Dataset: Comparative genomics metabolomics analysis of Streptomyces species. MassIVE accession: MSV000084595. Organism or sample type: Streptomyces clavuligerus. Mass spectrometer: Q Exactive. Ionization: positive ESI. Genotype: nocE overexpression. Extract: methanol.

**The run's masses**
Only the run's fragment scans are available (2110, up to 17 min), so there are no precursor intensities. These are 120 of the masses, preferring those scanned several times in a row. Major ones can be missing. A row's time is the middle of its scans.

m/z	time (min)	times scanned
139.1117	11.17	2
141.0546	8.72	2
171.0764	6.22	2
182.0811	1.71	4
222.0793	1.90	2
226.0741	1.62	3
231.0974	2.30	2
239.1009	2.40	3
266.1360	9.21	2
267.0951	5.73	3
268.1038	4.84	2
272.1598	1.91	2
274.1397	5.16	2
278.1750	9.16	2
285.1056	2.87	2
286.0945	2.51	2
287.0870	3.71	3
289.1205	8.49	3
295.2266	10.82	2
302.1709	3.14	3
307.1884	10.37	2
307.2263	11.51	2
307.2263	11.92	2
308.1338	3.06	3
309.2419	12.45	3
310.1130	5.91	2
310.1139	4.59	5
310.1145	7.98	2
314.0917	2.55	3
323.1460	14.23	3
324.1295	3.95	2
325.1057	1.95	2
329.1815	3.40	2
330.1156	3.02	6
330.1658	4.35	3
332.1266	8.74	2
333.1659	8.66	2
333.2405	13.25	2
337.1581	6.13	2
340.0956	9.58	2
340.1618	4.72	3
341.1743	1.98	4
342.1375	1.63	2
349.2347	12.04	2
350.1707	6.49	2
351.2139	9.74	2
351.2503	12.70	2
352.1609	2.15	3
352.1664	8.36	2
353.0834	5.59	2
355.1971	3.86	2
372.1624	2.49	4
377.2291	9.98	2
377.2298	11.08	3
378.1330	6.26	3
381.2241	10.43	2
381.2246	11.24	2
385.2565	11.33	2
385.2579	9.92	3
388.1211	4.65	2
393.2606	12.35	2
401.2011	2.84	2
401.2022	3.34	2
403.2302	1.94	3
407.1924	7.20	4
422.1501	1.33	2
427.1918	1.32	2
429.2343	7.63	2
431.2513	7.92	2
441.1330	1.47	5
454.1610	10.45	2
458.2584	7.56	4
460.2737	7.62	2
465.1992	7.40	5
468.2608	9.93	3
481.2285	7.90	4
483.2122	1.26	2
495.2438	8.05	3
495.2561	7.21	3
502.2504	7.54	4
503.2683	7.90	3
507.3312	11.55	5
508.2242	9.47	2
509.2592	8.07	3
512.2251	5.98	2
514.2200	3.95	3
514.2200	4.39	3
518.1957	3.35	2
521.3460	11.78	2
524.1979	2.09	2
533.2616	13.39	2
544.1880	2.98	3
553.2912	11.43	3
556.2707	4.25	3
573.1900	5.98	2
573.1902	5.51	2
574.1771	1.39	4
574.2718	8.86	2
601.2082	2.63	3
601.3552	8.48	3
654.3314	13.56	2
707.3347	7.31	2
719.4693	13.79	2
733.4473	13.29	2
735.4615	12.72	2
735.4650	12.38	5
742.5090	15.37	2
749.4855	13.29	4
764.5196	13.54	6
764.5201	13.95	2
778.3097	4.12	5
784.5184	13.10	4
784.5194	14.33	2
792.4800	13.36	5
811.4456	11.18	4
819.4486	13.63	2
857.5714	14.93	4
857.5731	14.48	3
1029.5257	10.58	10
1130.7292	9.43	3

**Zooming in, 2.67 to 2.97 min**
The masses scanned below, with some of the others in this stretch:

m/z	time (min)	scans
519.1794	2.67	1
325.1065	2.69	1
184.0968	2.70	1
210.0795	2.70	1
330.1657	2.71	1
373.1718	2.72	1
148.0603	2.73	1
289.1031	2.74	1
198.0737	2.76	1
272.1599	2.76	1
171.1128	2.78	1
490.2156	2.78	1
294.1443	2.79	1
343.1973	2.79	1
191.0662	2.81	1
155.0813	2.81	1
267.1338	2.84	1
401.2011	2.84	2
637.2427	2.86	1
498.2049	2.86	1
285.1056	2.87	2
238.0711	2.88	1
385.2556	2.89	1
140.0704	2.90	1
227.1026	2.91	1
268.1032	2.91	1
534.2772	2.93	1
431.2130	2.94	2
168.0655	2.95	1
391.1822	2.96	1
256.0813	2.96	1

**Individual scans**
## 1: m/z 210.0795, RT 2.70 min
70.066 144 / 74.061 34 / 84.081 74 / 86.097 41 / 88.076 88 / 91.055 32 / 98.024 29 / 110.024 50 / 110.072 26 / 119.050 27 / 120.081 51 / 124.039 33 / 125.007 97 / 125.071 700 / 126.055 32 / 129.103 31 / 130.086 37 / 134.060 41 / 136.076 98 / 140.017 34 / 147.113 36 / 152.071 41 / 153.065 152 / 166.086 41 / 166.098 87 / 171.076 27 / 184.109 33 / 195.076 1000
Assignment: Ion formula probably C7H16NO4S+. A better scan would help confirm this. Some main peaks are unassigned, so the spectrum may be mixed.

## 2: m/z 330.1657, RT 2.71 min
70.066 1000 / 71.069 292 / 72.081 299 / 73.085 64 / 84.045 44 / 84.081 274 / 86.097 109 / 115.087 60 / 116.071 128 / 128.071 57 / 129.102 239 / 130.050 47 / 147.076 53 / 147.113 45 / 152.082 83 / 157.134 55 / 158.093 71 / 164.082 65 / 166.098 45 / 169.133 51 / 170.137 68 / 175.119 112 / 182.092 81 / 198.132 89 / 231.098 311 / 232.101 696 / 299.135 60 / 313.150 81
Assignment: Likely formula C14H23N3O6 ([M+H]+, ion C14H24N3O6+). Confidence 0.99.
Peak formulas, by exact mass:
70.066 C4H8N+
72.081 C4H10N+
84.045 C4H6NO+
84.081 C5H10N+
86.097 C5H12N+
115.087 C5H11N2O+
116.071 C5H10NO2+
128.071 C6H10NO2+
129.102 C6H13N2O+
130.050 C5H8NO3+
147.076 C5H11N2O3+
147.113 C6H15N2O2+
152.082 C7H10N3O+
157.134 C8H17N2O+
158.093 C6H12N3O2+
164.082 C8H10N3O+
166.098 C8H12N3O+
182.092 C8H12N3O2+
231.098 C9H15N2O5+ loss of C5H9NO

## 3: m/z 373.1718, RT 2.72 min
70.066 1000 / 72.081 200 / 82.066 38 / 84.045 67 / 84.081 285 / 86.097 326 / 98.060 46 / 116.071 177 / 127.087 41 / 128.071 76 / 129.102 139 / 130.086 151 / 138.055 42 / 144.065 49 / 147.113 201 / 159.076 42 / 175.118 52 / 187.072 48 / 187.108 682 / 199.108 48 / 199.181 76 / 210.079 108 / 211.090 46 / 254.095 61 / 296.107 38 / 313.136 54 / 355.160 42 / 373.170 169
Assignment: Likely formula C15H24N4O7 ([M+H]+, ion C15H25N4O7+). A better scan would help confirm this. Confidence 0.76.
Peak formulas, by exact mass:
70.066 C4H8N+
72.081 C4H10N+
84.045 C4H6NO+
84.081 C5H10N+
86.097 C5H12N+
98.060 C5H8NO+
116.071 C5H10NO2+
127.087 C6H11N2O+
128.071 C6H10NO2+
129.102 C6H13N2O+
130.086 C6H12NO2+
138.055 C7H8NO2+
144.065 C6H10NO3+
147.113 C6H15N2O2+
159.076 C6H11N2O3+
175.118 C6H15N4O2+
187.072 C7H11N2O4+
187.108 C8H15N2O3+
199.108 C9H15N2O3+
199.181 C11H23N2O+
210.079 C13H10N2O+•
373.170 precursor
Chance of each structure for C15H24N4O7 [M+H]+:
Gln-Pro-Glu, NC(=O)CCC(N)C(=O)N1CCCC1C(=O)NC(CCC(=O)O)C(=O)O: 0.27
other: 0.73

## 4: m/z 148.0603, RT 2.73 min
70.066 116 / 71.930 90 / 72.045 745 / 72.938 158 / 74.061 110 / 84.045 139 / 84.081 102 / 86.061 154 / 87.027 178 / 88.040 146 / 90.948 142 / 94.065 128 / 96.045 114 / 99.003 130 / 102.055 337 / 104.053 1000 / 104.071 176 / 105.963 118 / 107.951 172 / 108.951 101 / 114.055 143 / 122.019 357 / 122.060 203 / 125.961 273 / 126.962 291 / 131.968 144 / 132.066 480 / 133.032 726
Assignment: Ion formula probably C5H10NO4+. Some main peaks are unassigned, so the spectrum may be mixed.

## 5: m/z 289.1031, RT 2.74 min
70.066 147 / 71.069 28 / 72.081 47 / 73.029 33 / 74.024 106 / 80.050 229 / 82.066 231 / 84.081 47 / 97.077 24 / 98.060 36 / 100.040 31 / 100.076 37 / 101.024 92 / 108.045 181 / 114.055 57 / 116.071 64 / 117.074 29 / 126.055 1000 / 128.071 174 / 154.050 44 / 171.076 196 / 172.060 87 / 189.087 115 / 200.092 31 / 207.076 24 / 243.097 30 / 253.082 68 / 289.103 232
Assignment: Likely formula C11H16N2O7 ([M+H]+, ion C11H17N2O7+). Confidence 0.93. Class: Carboxylic acids and derivatives.
Peak formulas, by exact mass:
70.066 C4H8N+
72.081 C4H10N+
74.024 C2H4NO2+
80.050 C5H6N+
82.066 C5H8N+
84.081 C5H10N+
101.024 C4H5O3+
108.045 C6H6NO+
114.055 C5H8NO2+
116.071 C5H10NO2+
126.055 C6H8NO2+
128.071 C6H10NO2+
154.050 C7H8NO3+
171.076 C7H11N2O3+
172.060 C7H10NO4+
189.087 C7H13N2O4+
253.082 C11H13N2O5+ loss of 2 H2O
289.103 precursor

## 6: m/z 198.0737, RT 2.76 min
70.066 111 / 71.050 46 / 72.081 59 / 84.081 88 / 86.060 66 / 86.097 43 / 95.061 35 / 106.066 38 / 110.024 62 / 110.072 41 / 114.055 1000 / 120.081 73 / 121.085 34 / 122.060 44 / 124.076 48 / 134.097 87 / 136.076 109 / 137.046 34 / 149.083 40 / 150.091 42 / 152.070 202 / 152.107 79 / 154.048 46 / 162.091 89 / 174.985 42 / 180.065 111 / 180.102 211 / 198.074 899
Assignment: Likely formula C7H13NO4 ([M+Na]+, ion C7H13NNaO4+). A better scan would help confirm this. Confidence 0.78.
Peak formulas, by exact mass:
70.066 C4H8N+
71.050 C4H7O+
72.081 C4H10N+
84.081 C5H10N+
86.060 C4H8NO+
86.097 C5H12N+
110.024 C5H4NO2+
114.055 C5H8NO2+ loss of C2H5NaO2
122.060 C7H8NO+
124.076 C7H10NO+
154.048 C5H9NNaO3+ loss of C2H4O
198.074 precursor

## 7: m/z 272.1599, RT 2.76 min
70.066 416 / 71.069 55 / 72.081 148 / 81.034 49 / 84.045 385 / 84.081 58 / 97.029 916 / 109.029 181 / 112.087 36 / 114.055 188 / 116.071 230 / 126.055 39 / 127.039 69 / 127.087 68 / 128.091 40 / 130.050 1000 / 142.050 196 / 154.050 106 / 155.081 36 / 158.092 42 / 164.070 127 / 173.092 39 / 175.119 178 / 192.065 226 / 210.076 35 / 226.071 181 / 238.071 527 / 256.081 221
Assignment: Tentatively Gly-Pro-Val, CC(C)C(NC(=O)C1CCCN1C(=O)CN)C(=O)O or a related isomer (C12H21N3O4, [M+H]+). Confidence 0.57. Class: Polypeptides. A better scan would help confirm this.
Peak formulas, by exact mass:
70.066 C4H8N+
72.081 C4H10N+
81.034 C5H5O+
84.045 C4H6NO+
84.081 C5H10N+
97.029 C5H5O2+
109.029 C6H5O2+
114.055 C5H8NO2+
116.071 C5H10NO2+
127.039 C6H7O3+
127.087 C6H11N2O+
130.050 C5H8NO3+
142.050 C6H8NO3+
154.050 C7H8NO3+
158.092 C6H12N3O2+
164.070 C9H10NO2+

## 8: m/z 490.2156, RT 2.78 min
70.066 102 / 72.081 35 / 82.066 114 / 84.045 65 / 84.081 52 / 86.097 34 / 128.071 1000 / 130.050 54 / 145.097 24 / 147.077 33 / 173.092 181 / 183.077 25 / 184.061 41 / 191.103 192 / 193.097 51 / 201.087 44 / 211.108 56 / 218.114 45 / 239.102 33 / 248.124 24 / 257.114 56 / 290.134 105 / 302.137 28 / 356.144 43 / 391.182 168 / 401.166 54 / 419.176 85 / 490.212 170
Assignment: Low-mass fragments fit 173.092 C7H13N2O3+, 130.050 C5H8NO3+, 128.071 C6H10NO2+, 84.081 C5H10N+, 84.045 C4H6NO+, 82.066 C5H8N+. Formula: undetermined. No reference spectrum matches.

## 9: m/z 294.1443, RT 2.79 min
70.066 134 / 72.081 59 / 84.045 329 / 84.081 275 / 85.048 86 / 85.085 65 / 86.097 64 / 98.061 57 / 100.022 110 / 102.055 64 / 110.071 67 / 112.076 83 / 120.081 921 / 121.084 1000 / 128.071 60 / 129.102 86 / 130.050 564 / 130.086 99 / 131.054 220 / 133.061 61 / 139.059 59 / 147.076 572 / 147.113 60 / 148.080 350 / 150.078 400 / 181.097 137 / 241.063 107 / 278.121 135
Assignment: [M+H]+ of C14H19N3O4; probably Phe-Gln, NC(=O)CCC(NC(=O)C(N)Cc1ccccc1)C(=O)O or a near isomer. Confidence 0.70. Class: Carboxylic acids and derivatives.
Peak formulas, by exact mass:
70.066 C4H8N+
72.081 C4H10N+
84.045 C4H6NO+
84.081 C5H10N+
86.097 C5H12N+
98.061 C5H8NO+
102.055 C4H8NO2+
110.071 C5H8N3+
112.076 C6H10NO+
120.081 C8H10N+
128.071 C6H10NO2+
129.102 C6H13N2O+
130.050 C5H8NO3+
130.086 C6H12NO2+
147.076 C5H11N2O3+
147.113 C6H15N2O2+
181.097 C9H13N2O2+

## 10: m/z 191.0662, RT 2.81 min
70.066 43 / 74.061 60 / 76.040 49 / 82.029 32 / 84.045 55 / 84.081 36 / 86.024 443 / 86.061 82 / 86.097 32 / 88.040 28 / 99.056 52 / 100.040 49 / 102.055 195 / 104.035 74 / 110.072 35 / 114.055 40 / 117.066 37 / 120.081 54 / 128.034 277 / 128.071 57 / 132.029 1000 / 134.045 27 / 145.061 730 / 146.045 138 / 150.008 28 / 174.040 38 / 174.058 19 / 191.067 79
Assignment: Likely formula C6H10N2O5 ([M+H]+, ion C6H11N2O5+). Confidence 0.99. Class: Carboxylic acids and derivatives.
Peak formulas, by exact mass:
70.066 C4H8N+
74.061 C3H8NO+
76.040 C2H6NO2+
84.045 C4H6NO+
86.024 C3H4NO2+
86.061 C4H8NO+
99.056 C4H7N2O+ loss of C2H4O4
100.040 C4H6NO2+ loss of C2H5NO3
102.055 C4H8NO2+ loss of C2H3NO3
104.035 C3H6NO3+ loss of C3H5NO2
128.034 C5H6NO3+ loss of CH5NO2
132.029 C4H6NO4+ loss of C2H5NO
145.061 C5H9N2O3+ loss of CH2O2
146.045 C5H8NO4+ loss of CH3NO
191.067 precursor
Chance of each structure for C6H10N2O5 [M+H]+:
4-amino-2-(carboxymethylamino)-4-oxobutanoic acid, NC(=O)CC(NCC(=O)O)C(=O)O (in silico): 0.19
other: 0.81

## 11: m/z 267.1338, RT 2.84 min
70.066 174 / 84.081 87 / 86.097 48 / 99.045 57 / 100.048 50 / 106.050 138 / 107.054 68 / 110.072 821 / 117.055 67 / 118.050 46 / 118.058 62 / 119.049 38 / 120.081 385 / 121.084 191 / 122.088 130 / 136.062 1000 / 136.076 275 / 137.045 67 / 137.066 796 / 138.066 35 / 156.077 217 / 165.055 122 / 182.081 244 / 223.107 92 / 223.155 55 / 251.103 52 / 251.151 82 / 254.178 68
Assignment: Ion formula probably C13H19N2O4+.

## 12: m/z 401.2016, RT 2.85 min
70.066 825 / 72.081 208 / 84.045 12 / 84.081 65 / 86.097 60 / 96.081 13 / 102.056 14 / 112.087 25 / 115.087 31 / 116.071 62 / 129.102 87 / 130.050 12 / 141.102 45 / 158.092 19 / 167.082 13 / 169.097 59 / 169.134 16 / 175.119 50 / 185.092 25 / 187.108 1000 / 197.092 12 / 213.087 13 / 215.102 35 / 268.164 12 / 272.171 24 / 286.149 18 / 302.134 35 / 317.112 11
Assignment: Likely formula C17H28N4O7 ([M+H]+, ion C17H29N4O7+). Confidence 0.94. Class: Polypeptides.
Peak formulas, by exact mass:
70.066 C4H8N+
72.081 C4H10N+
84.081 C5H10N+
86.097 C5H12N+
116.071 C5H10NO2+
129.102 C6H13N2O+
141.102 C7H13N2O+
169.097 C8H13N2O2+
175.119 C6H15N4O2+
187.108 C8H15N2O3+
Chance of each structure for C17H28N4O7 [M+H]+:
CC(NC(=O)C1CCCN1C(=O)C(CC(=O)O)NC(=O)C(N)C(C)C)C(=O)O (in silico): 0.16
other: 0.84

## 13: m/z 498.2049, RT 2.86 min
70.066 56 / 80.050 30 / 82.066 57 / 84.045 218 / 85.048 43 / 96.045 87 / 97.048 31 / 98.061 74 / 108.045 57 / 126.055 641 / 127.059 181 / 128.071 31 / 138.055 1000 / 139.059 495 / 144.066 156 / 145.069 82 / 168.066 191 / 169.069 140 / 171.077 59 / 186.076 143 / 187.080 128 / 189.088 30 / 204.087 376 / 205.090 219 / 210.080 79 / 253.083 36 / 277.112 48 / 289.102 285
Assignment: Low-mass fragments fit 171.077 C7H11N2O3+, 168.066 C8H10NO3+, 144.066 C6H10NO3+, 138.055 C7H8NO2+, 126.055 C6H8NO2+, 108.045 C6H6NO+, 98.061 C5H8NO+, 96.045 C5H6NO+, 84.045 C4H6NO+, 82.066 C5H8N+. Formula: undetermined. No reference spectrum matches.

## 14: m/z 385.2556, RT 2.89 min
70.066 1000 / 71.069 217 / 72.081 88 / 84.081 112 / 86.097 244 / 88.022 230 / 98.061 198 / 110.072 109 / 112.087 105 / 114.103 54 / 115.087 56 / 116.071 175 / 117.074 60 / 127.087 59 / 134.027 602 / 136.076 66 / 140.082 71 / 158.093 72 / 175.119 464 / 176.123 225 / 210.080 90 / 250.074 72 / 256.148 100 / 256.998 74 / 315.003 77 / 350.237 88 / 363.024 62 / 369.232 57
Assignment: [M+H]+ of C17H32N6O4; probably Ile-Pro-Arg, CCC(C)C(N)C(=O)N1CCCC1C(=O)NC(CCCN=C(N)N)C(=O)O or a near isomer. Confidence 0.76. Class: Polypeptides.
Peak formulas, by exact mass:
70.066 C4H8N+
72.081 C4H10N+
84.081 C5H10N+
86.097 C5H12N+
98.061 C5H8NO+
110.072 C5H8N3+
112.087 C5H10N3+
114.103 C5H12N3+
115.087 C5H11N2O+
116.071 C5H10NO2+
127.087 C6H11N2O+
136.076 C8H10NO+
140.082 C6H10N3O+
158.093 C6H12N3O2+
175.119 C6H15N4O2+

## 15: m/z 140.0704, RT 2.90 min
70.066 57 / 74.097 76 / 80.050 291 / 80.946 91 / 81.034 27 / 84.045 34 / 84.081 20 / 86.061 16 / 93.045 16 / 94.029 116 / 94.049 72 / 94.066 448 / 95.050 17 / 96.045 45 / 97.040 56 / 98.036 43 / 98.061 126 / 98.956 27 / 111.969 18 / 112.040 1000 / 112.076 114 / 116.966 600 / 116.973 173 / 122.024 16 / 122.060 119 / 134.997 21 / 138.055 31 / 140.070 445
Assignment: Likely formula C7H9NO2 ([M+H]+, ion C7H10NO2+). Confidence 0.73.
Peak formulas, by exact mass:
70.066 C4H8N+ loss of C3H2O2
80.050 C5H6N+ loss of C2H4O2
94.029 C5H4NO+ loss of C2H6O
94.066 C6H8N+ loss of CH2O2
96.045 C5H6NO+ loss of C2H4O
98.061 C5H8NO+ loss of C2H2O
112.040 C5H6NO2+ loss of C2H4
112.076 C6H10NO+ loss of CO
122.060 C7H8NO+ loss of H2O
140.070 precursor

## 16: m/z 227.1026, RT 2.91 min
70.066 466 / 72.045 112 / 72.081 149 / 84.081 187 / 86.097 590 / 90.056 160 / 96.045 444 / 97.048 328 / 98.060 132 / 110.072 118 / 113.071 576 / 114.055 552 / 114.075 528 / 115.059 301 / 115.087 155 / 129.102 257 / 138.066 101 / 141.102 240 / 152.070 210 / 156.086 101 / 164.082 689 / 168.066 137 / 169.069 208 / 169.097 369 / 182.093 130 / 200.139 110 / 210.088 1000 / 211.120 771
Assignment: Composition C10H15N2O4+; not identified further. A better scan would help confirm this. Confidence 0.91.
Peak formulas, by exact mass:
70.066 C4H8N+
72.045 C3H6NO+
72.081 C4H10N+
84.081 C5H10N+
86.097 C5H12N+
90.056 C3H8NO2+
96.045 C5H6NO+
98.060 C5H8NO+
113.071 C5H9N2O+
114.055 C5H8NO2+
115.087 C5H11N2O+
129.102 C6H13N2O+ loss of C4H2O3
141.102 C7H13N2O+ loss of C3H2O3
152.070 C8H10NO2+ loss of C2H5NO2
168.066 C8H10NO3+ loss of C2H5NO
169.097 C8H13N2O2+ loss of C2H2O2

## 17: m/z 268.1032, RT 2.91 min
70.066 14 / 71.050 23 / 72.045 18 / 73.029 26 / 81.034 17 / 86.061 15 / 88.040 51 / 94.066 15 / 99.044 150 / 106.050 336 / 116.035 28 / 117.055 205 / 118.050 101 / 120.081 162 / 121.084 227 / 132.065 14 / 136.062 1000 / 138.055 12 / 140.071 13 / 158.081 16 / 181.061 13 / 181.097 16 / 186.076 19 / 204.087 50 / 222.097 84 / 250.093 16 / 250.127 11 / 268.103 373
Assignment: Ion formula probably C10H14N5O4+. Confidence 0.61.
Peak formulas, by exact mass:
88.040 C3H6NO2+
99.044 C5H7O2+
106.050 C3H8NO3+
117.055 C5H9O3+
118.050 C4H8NO3+
120.081 C8H10N+
136.062 C5H6N5+
268.103 precursor
Chance of each structure for C10H13N5O4 [M+H]+:
Adenosine, Nc1ncnc2c1ncn2C1OC(CO)C(O)C1O: 0.11
other: 0.89

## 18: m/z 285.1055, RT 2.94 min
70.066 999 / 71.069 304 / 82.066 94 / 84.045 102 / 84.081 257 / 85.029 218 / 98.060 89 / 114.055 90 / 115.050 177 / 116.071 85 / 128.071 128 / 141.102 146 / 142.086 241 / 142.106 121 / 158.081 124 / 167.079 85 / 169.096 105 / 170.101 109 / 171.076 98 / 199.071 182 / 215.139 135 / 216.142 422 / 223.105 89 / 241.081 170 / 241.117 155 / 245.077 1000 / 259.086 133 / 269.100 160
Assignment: Likely formula C10H18N2O6 ([M+Na]+, ion C10H18N2NaO6+). Confidence 0.83. Class: Carboxylic acids and derivatives. A better scan would help confirm this.
Peak formulas, by exact mass:
70.066 C4H8N+
82.066 C5H8N+
84.045 C4H6NO+
84.081 C5H10N+
85.029 C4H5O2+
98.060 C5H8NO+
114.055 C5H8NO2+
115.050 C4H7N2O2+
116.071 C5H10NO2+
128.071 C6H10NO2+
141.102 C7H13N2O+
142.086 C7H12NO2+
158.081 C7H12NO3+
167.079 C6H12N2NaO2+
171.076 C7H11N2O3+
199.071 C8H11N2O4+
223.105 C9H16N2NaO3+ loss of CH2O3
241.081 C8H14N2NaO5+ loss of C2H4O
241.117 C9H18N2NaO4+ loss of CO2

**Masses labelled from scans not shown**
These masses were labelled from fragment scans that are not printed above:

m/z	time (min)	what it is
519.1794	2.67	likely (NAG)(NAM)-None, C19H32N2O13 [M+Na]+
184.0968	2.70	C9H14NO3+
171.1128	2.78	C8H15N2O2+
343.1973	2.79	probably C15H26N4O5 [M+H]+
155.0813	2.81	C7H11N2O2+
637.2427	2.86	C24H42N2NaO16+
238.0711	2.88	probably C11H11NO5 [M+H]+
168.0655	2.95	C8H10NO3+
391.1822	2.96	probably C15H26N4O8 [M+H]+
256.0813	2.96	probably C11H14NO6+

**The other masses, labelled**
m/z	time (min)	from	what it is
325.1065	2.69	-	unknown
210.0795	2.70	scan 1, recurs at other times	tentatively C7H16NO4S+ (the spectrum may be mixed) (perhaps background, or a peak's tail)
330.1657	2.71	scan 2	probably C14H23N3O6 [M+H]+
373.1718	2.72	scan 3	probably C15H24N4O7 [M+H]+
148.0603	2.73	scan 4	tentatively C5H10NO4+ (the spectrum may be mixed)
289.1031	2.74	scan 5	probably C11H16N2O7 [M+H]+
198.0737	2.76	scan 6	probably C7H13NO4 [M+Na]+
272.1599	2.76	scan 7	tentatively Gly-Pro-Val or an isomer, C12H21N3O4 [M+H]+
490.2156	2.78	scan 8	unknown
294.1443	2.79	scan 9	likely Phe-Gln or an isomer, C14H19N3O4 [M+H]+
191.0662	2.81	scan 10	probably C6H10N2O5 [M+H]+
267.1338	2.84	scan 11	tentatively C13H19N2O4+
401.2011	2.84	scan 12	probably C17H28N4O7 [M+H]+
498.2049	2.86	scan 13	unknown
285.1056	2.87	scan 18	probably C10H18N2O6 [M+Na]+
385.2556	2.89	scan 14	likely Ile-Pro-Arg or an isomer, C17H32N6O4 [M+H]+
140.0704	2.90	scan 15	probably C7H9NO2 [M+H]+
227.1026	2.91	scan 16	probably C10H15N2O4+
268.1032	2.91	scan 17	tentatively C10H14N5O4+
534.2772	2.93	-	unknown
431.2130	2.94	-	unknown